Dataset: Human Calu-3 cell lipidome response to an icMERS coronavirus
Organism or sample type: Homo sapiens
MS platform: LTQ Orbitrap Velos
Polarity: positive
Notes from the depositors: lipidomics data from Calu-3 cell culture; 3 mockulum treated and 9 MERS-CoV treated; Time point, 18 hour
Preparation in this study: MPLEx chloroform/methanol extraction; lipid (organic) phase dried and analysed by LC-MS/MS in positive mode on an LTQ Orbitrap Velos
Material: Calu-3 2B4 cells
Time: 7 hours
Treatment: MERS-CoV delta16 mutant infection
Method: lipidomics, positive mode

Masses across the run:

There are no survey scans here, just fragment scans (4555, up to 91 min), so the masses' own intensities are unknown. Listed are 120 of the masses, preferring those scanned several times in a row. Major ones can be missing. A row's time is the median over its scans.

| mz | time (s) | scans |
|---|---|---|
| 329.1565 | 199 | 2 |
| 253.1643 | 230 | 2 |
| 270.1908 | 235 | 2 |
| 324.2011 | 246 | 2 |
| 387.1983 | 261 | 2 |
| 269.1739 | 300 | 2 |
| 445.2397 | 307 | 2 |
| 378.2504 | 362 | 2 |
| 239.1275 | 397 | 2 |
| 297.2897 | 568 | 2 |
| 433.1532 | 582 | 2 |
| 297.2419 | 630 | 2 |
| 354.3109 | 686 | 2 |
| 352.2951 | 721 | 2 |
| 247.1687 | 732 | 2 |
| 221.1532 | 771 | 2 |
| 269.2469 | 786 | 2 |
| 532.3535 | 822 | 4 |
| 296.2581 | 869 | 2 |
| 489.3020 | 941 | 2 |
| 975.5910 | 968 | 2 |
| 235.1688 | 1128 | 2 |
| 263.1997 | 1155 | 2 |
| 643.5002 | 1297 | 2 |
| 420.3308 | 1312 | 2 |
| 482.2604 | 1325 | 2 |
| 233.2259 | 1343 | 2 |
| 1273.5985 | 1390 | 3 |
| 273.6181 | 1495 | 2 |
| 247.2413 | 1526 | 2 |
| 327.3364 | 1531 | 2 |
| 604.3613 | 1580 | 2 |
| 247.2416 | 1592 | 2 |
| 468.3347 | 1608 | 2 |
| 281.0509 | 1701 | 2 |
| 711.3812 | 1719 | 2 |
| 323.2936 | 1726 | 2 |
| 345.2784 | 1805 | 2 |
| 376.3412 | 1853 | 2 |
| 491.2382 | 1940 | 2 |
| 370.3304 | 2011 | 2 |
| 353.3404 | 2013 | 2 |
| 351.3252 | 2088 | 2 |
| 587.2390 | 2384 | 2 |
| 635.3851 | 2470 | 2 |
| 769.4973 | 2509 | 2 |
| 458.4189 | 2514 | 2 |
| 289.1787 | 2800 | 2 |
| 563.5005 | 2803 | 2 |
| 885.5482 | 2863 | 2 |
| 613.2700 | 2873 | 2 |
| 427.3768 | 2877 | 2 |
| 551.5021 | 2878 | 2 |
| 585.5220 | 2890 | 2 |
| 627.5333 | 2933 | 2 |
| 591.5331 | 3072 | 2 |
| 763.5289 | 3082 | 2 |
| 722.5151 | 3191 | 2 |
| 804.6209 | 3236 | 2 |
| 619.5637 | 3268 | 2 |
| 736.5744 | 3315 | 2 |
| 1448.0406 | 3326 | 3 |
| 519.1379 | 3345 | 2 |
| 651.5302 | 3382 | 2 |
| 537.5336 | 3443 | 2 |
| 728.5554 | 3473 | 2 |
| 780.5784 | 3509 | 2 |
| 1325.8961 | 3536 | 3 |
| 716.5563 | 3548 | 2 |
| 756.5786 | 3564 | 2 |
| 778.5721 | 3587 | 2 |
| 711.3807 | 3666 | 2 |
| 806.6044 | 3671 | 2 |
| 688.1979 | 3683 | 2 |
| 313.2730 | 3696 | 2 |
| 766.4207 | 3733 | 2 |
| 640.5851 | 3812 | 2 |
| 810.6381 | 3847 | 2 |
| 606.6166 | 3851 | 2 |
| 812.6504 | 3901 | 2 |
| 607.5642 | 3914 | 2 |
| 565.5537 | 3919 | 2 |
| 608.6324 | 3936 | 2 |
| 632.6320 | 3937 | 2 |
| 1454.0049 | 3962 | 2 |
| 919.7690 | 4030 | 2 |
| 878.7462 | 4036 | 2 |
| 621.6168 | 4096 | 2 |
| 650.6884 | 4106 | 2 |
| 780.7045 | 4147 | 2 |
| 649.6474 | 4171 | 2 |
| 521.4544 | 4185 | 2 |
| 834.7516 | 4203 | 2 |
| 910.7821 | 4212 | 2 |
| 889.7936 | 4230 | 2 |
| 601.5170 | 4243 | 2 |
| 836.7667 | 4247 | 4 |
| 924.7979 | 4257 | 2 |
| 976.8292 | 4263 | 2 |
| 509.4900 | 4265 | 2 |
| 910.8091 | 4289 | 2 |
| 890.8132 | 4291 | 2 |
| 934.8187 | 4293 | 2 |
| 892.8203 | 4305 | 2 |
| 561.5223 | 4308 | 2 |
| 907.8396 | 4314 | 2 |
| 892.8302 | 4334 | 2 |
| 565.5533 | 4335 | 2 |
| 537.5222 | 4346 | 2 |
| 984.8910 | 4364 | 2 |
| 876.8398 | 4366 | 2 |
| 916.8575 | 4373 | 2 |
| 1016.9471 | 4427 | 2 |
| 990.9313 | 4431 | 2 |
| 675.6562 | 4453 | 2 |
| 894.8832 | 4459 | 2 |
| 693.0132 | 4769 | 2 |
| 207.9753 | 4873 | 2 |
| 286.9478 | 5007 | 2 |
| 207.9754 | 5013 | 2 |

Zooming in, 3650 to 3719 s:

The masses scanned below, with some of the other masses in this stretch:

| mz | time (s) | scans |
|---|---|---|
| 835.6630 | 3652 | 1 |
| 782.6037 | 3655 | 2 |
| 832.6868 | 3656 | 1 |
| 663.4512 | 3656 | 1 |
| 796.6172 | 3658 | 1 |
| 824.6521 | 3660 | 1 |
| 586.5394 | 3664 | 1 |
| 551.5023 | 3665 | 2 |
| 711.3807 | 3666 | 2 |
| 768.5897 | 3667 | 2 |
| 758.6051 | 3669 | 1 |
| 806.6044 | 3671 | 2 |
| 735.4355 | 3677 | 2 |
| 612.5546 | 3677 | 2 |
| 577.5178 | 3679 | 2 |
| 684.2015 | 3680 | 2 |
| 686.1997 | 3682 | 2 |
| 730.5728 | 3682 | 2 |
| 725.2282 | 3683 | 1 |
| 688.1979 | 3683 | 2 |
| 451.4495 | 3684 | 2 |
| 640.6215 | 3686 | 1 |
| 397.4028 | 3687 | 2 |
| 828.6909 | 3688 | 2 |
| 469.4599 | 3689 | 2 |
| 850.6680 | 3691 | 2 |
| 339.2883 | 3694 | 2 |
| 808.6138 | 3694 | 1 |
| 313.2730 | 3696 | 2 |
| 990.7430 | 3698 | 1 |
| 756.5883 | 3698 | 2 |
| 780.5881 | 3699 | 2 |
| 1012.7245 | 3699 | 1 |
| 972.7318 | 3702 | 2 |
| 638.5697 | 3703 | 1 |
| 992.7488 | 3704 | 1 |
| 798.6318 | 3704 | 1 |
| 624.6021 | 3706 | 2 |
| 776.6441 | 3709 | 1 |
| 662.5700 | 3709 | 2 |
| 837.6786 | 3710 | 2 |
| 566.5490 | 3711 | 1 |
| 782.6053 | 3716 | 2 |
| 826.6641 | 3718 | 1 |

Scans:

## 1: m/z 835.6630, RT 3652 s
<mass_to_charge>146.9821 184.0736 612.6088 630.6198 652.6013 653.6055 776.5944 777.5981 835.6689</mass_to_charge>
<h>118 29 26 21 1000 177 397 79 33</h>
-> C47H93N2NaO6P+; most likely C47H93N2O6P as [M+Na]+. No structure assigned. Estimated probability 0.96. Likely class: Sphingolipids.
Annotated peaks:
- 146.9821 = C2H5NaO4P+
- 776.5944 = C44H84NNaO6P+ loss of C3H9N
- 835.6689 = C47H93N2NaO6P+ precursor

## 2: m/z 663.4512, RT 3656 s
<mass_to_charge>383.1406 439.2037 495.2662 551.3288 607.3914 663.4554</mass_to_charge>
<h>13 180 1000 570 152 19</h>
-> Putatively Tris(2,4-di-tert-butylphenyl)phosphate (C42H63O4P, [M+H]+): CC(C)(C)c1ccc(OP(=O)(Oc2ccc(C(C)(C)C)cc2C(C)(C)C)Oc2ccc(C(C)(C)C)cc2C(C)(C)C)c(C(C)(C)C)c1 Stereochemistry is not determined. (Organic phosphoric acids and derivatives).
Annotated peaks:
- 383.1406 = C22H24O4P+
- 439.2037 = C26H32O4P+
- 495.2662 = C30H40O4P+
- 551.3288 = C34H48O4P+
- 607.3914 = C38H56O4P+ loss of C4H8
- 663.4554 = C42H64O4P+ precursor

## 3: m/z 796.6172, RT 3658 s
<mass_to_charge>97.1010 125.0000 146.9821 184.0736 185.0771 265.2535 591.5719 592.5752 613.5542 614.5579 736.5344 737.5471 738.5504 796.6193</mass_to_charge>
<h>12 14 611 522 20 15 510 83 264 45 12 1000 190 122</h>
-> Best ion formula, uncertain: C44H88NNaO7P+. Estimated probability 0.80. Likely class: Glycerophospholipids.
Annotated peaks:
- 146.9821 = C2H5NaO4P+
- 737.5471 = C41H79NaO7P+ loss of C3H9N
- 796.6193 = C44H88NNaO7P+ precursor

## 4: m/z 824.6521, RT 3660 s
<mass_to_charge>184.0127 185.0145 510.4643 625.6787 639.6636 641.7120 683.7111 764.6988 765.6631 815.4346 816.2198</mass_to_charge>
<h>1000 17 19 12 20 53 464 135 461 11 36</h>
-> Best ion formula, uncertain: C48H91NO7P+.

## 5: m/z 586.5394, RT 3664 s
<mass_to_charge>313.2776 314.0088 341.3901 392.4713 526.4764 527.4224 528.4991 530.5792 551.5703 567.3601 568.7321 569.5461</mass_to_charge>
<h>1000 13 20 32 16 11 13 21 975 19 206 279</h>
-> Best ion formula, uncertain: C35H72NO5+. A better scan would help confirm this. Some main peaks are unassigned, so the spectrum may be mixed.

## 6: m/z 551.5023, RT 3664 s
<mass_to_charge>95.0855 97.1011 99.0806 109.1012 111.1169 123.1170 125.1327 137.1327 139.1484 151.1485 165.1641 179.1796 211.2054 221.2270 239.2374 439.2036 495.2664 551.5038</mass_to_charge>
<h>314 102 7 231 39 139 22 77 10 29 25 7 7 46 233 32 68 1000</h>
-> Ion formula C35H67O4+; adduct and structure open. Estimated probability 1.00. Likely class: Glycerolipids.
Annotated peaks:
- 95.0855 = C7H11+
- 97.1011 = C7H13+
- 109.1012 = C8H13+
- 111.1169 = C8H15+
- 123.1170 = C9H15+
- 125.1327 = C9H17+
- 137.1327 = C10H17+
- 151.1485 = C11H19+
- 165.1641 = C12H21+
- 221.2270 = C16H29+
- 239.2374 = C16H31O+
- 551.5038 = C35H67O4+ precursor

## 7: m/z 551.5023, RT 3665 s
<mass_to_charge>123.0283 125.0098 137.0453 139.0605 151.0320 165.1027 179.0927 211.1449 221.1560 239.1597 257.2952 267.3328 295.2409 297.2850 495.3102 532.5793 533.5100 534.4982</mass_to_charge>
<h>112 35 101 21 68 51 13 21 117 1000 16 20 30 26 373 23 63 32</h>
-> Best ion formula, uncertain: C35H67O4+. A better scan would help confirm this.

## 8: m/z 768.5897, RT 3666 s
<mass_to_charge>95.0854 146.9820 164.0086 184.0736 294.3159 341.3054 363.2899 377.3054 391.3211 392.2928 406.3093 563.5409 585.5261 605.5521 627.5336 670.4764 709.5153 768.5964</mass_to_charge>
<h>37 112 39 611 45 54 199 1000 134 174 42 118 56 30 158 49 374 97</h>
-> Best ion formula, uncertain: C44H83NO7P+. A better scan would help confirm this. Estimated probability 0.66.
Annotated peaks:
- 184.0736 = C5H15NO4P+
- 294.3159 = C20H40N+
- 341.3054 = C21H41O3+
- 363.2899 = C23H39O3+
- 377.3054 = C24H41O3+
- 391.3211 = C25H43O3+
- 392.2928 = C20H43NO4P+
- 563.5409 = C37H71O3+
- 585.5261 = C39H69O3+
- 627.5336 = C41H71O4+
- 709.5153 = C41H74O7P+ loss of C3H9N
- 768.5964 = C44H83NO7P+ precursor

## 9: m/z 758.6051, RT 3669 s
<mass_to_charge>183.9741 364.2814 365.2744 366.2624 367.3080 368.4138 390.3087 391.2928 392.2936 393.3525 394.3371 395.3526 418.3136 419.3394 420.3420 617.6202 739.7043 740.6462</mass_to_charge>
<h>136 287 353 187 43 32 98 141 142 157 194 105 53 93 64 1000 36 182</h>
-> Best ion formula, uncertain: C43H85NO7P+. A better scan would help confirm this.

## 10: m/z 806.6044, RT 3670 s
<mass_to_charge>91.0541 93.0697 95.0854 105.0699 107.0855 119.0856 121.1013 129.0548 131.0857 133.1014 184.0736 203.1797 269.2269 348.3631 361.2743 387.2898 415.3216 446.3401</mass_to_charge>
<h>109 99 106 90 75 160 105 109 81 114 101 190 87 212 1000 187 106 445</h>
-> Ion formula C47H85NO7P+; adduct and structure open. Estimated probability 0.97. Likely class: Glycerophospholipids.
Annotated peaks:
- 91.0541 = C7H7+
- 93.0697 = C7H9+
- 95.0854 = C7H11+
- 105.0699 = C8H9+
- 107.0855 = C8H11+
- 119.0856 = C9H11+
- 121.1013 = C9H13+
- 129.0548 = C6H9O3+
- 131.0857 = C10H11+
- 133.1014 = C10H13+
- 184.0736 = C5H15NO4P+
- 203.1797 = C15H23+
- 269.2269 = C20H29+
- 348.3631 = C24H46N+
- 361.2743 = C23H37O3+
- 387.2898 = C25H39O3+
- 415.3216 = C27H43O3+
- 446.3401 = C24H49NO4P+

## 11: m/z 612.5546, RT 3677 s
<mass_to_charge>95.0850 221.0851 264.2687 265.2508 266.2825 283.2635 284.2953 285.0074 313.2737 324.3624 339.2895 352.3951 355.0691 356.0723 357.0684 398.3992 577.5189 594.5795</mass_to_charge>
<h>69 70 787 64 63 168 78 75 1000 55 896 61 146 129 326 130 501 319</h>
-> Ion formula C37H74NO5+; adduct and structure open. Estimated probability 1.00. Likely class: Glycerolipids.
Annotated peaks:
- 95.0850 = C7H11+
- 264.2687 = C18H34N+
- 283.2635 = C18H35O2+
- 284.2953 = C18H38NO+
- 313.2737 = C19H37O3+
- 324.3624 = C22H46N+
- 339.2895 = C21H39O3+
- 352.3951 = C24H50N+
- 398.3992 = C25H52NO2+
- 577.5189 = C37H69O4+ loss of H2O + NH3

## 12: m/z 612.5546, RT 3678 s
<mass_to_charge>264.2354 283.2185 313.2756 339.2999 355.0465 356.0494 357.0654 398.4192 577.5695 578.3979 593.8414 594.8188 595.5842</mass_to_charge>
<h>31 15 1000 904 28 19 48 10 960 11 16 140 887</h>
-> C37H74NO5+; most likely C37H70O5 as [M+NH4]+. No structure assigned. Some main peaks are unassigned, so the spectrum may be mixed.

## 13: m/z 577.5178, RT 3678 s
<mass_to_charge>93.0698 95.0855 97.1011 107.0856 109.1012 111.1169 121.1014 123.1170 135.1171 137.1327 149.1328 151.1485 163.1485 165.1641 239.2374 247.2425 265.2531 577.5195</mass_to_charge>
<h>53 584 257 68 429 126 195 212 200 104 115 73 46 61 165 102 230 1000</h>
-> Ion formula C37H69O4+; adduct and structure open. Estimated probability 1.00. Likely class: Glycerolipids.
Annotated peaks:
- 93.0698 = C7H9+
- 95.0855 = C7H11+
- 97.1011 = C7H13+
- 107.0856 = C8H11+
- 109.1012 = C8H13+
- 111.1169 = C8H15+
- 121.1014 = C9H13+
- 123.1170 = C9H15+
- 135.1171 = C10H15+
- 137.1327 = C10H17+
- 149.1328 = C11H17+
- 151.1485 = C11H19+
- 163.1485 = C12H19+
- 165.1641 = C12H21+
- 239.2374 = C16H31O+
- 247.2425 = C18H31+
- 265.2531 = C18H33O+
- 577.5195 = C37H69O4+ precursor

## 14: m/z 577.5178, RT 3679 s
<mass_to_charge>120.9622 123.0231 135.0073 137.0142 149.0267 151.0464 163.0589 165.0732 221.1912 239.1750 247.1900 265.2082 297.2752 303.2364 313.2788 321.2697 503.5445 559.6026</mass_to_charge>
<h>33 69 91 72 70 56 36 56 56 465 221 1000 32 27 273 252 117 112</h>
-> Best ion formula, uncertain: C37H69O4+. A better scan would help confirm this.

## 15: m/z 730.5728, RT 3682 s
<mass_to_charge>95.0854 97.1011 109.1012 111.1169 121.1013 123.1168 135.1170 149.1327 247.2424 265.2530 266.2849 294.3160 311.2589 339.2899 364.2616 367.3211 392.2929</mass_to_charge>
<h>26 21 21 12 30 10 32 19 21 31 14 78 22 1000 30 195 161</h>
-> Ion formula C41H81NO7P+; adduct and structure open. Estimated probability 0.99. Likely class: Glycerophospholipids.
Annotated peaks:
- 294.3160 = C20H40N+
- 339.2899 = C21H39O3+
- 367.3211 = C23H43O3+
- 392.2929 = C20H43NO4P+

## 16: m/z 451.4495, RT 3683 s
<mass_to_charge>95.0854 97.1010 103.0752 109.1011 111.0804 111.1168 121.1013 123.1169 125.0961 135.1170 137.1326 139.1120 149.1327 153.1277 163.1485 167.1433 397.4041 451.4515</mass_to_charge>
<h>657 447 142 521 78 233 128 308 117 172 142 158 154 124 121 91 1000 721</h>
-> Level 4: C30H59O2+.
Annotated peaks:
- 95.0854 = C7H11+
- 97.1010 = C7H13+
- 103.0752 = C5H11O2+
- 109.1011 = C8H13+
- 111.0804 = C7H11O+
- 111.1168 = C8H15+
- 121.1013 = C9H13+
- 123.1169 = C9H15+
- 125.0961 = C8H13O+
- 135.1170 = C10H15+
- 137.1326 = C10H17+
- 139.1120 = C9H15O+
- 149.1327 = C11H17+
- 153.1277 = C10H17O+
- 163.1485 = C12H19+
- 167.1433 = C11H19O+
- 397.4041 = C26H53O2+ loss of C4H6
- 451.4515 = C30H59O2+ precursor

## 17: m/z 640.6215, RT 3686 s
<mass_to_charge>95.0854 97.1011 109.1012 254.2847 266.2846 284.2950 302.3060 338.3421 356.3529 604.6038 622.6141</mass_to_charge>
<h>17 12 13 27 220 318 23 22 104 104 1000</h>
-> C40H81NO4, seen as [M+H]+: Cer 40:0;O3. Class: ceramide.
Annotated peaks:
- 95.0854 = C7H11+
- 97.1011 = C7H13+
- 109.1012 = C8H13+
- 254.2847 = C17H36N+
- 266.2846 = C18H36N+
- 284.2950 = C18H38NO+
- 302.3060 = C18H40NO2+
- 338.3421 = C22H44NO+
- 356.3529 = C22H46NO2+
- 604.6038 = C40H78NO2+ loss of 2 H2O
- 622.6141 = C40H80NO3+ loss of H2O

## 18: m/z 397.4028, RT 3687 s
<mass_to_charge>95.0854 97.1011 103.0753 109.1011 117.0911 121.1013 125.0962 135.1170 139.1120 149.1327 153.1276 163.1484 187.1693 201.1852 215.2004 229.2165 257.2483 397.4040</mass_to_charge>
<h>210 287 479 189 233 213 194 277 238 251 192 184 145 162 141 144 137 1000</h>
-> Best ion formula, uncertain: C26H53O2+. Estimated probability 0.85. Likely class: Fatty Acyls.
Annotated peaks:
- 95.0854 = C7H11+
- 97.1011 = C7H13+
- 103.0753 = C5H11O2+
- 109.1011 = C8H13+
- 117.0911 = C6H13O2+
- 121.1013 = C9H13+
- 125.0962 = C8H13O+
- 135.1170 = C10H15+
- 139.1120 = C9H15O+
- 149.1327 = C11H17+
- 153.1276 = C10H17O+
- 163.1484 = C12H19+
- 187.1693 = C11H23O2+
- 201.1852 = C12H25O2+
- 215.2004 = C13H27O2+
- 229.2165 = C14H29O2+
- 257.2483 = C16H33O2+
- 397.4040 = C26H53O2+ precursor

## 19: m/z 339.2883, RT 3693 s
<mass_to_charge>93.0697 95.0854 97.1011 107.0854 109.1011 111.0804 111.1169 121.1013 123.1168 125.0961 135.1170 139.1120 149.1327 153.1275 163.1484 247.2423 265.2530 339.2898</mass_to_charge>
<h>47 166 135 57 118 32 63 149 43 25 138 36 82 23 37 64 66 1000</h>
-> Ion formula C21H39O3+; adduct and structure open. Estimated probability 1.00.
Annotated peaks:
- 93.0697 = C7H9+
- 95.0854 = C7H11+
- 97.1011 = C7H13+
- 107.0854 = C8H11+
- 109.1011 = C8H13+
- 111.0804 = C7H11O+
- 111.1169 = C8H15+
- 121.1013 = C9H13+
- 123.1168 = C9H15+
- 125.0961 = C8H13O+
- 135.1170 = C10H15+
- 139.1120 = C9H15O+
- 149.1327 = C11H17+
- 153.1275 = C10H17O+
- 163.1484 = C12H19+
- 247.2423 = C18H31+ loss of C3H8O3
- 265.2530 = C18H33O+ loss of C3H6O2
- 339.2898 = C21H39O3+ precursor

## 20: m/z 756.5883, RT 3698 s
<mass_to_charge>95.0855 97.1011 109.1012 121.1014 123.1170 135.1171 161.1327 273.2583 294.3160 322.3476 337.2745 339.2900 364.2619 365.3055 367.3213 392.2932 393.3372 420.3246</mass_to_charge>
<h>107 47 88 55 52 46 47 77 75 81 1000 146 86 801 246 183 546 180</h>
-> Ion formula C43H83NO7P+; adduct and structure open. Estimated probability 1.00. Likely class: Glycerophospholipids.
Annotated peaks:
- 95.0855 = C7H11+
- 97.1011 = C7H13+
- 109.1012 = C8H13+
- 121.1014 = C9H13+
- 123.1170 = C9H15+
- 135.1171 = C10H15+
- 161.1327 = C12H17+
- 273.2583 = C20H33+
- 294.3160 = C20H40N+
- 322.3476 = C22H44N+
- 337.2745 = C21H37O3+
- 339.2900 = C21H39O3+
- 364.2619 = C18H39NO4P+
- 365.3055 = C23H41O3+
- 367.3213 = C23H43O3+
- 392.2932 = C20H43NO4P+
- 393.3372 = C25H45O3+
- 420.3246 = C22H47NO4P+

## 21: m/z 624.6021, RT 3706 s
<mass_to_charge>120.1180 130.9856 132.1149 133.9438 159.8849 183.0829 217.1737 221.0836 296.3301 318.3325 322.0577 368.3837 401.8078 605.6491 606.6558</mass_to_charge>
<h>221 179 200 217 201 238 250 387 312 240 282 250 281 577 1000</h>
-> Likely siloxane background ion. A better scan would help confirm this. Estimated probability 0.93.

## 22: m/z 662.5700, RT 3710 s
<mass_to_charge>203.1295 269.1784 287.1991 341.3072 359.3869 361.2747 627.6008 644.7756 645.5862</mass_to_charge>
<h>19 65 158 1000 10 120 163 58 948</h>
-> Ion formula C41H76NO5+; adduct and structure open.

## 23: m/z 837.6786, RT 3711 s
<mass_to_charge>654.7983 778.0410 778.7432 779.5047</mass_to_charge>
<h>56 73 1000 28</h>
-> Ion formula C47H95N2NaO6P+; adduct and structure open. A better scan would help confirm this. Some main peaks are unassigned, so the spectrum may be mixed.

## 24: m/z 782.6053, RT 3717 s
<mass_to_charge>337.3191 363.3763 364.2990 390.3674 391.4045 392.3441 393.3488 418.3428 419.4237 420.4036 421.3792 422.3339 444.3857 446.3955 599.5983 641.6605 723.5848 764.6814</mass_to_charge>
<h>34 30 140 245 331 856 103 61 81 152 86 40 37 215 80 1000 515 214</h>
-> Best ion formula, uncertain: C45H85NO7P+. A better scan would help confirm this. Some main peaks are unassigned, so the spectrum may be mixed.

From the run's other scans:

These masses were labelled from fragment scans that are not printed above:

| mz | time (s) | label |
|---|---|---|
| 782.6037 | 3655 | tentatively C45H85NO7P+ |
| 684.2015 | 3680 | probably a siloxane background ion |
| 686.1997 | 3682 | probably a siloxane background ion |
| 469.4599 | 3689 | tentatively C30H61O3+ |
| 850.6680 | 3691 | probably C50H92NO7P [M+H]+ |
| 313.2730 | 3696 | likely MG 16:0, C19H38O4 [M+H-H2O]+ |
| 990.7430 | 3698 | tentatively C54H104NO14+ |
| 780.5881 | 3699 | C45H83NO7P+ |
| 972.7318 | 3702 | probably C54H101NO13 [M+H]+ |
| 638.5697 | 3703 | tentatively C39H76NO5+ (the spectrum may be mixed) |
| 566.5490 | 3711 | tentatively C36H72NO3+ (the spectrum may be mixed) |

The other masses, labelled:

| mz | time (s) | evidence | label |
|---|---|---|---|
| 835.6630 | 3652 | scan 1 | probably C47H93N2O6P [M+Na]+ |
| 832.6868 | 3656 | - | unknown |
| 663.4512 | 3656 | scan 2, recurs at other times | putatively Tris(2,4-di-tert-butylphenyl)phosphate, C42H63O4P [M+H]+, usually a lab contaminant (perhaps background, or a peak's tail) |
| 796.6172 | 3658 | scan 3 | tentatively C44H88NNaO7P+ |
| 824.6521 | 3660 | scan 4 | tentatively C48H91NO7P+ |
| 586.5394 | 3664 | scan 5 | tentatively C35H72NO5+ (the spectrum may be mixed) |
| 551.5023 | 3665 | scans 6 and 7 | C35H67O4+ |
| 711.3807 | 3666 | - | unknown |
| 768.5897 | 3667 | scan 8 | tentatively C44H83NO7P+ |
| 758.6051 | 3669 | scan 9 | tentatively C43H85NO7P+ |
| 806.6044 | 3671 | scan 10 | C47H85NO7P+ |
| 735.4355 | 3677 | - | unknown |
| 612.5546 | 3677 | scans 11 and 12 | probably C37H70O5 [M+NH4]+ (the spectrum may be mixed) |
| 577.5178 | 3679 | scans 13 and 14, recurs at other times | C37H69O4+ (perhaps background, or a peak's tail) |
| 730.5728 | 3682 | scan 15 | C41H81NO7P+ |
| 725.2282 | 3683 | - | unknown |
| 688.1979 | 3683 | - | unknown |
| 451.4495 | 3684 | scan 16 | C30H59O2+ |
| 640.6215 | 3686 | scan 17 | putatively Cer 40:0;O3, C40H81NO4 [M+H]+ |
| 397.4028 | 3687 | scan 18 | tentatively C26H53O2+ |
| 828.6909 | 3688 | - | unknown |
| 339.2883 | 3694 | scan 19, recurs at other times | C21H39O3+ (perhaps background, or a peak's tail) |
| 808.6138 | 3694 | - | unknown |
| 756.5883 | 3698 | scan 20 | C43H83NO7P+ |
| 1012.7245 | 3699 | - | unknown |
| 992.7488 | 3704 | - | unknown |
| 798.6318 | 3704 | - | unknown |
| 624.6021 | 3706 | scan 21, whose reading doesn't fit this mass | unknown |
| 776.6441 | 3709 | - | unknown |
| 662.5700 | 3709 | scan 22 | probably C41H76NO5+ |
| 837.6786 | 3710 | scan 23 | probably C47H95N2NaO6P+ (the spectrum may be mixed) |
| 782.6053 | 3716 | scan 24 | tentatively C45H85NO7P+ (the spectrum may be mixed) |
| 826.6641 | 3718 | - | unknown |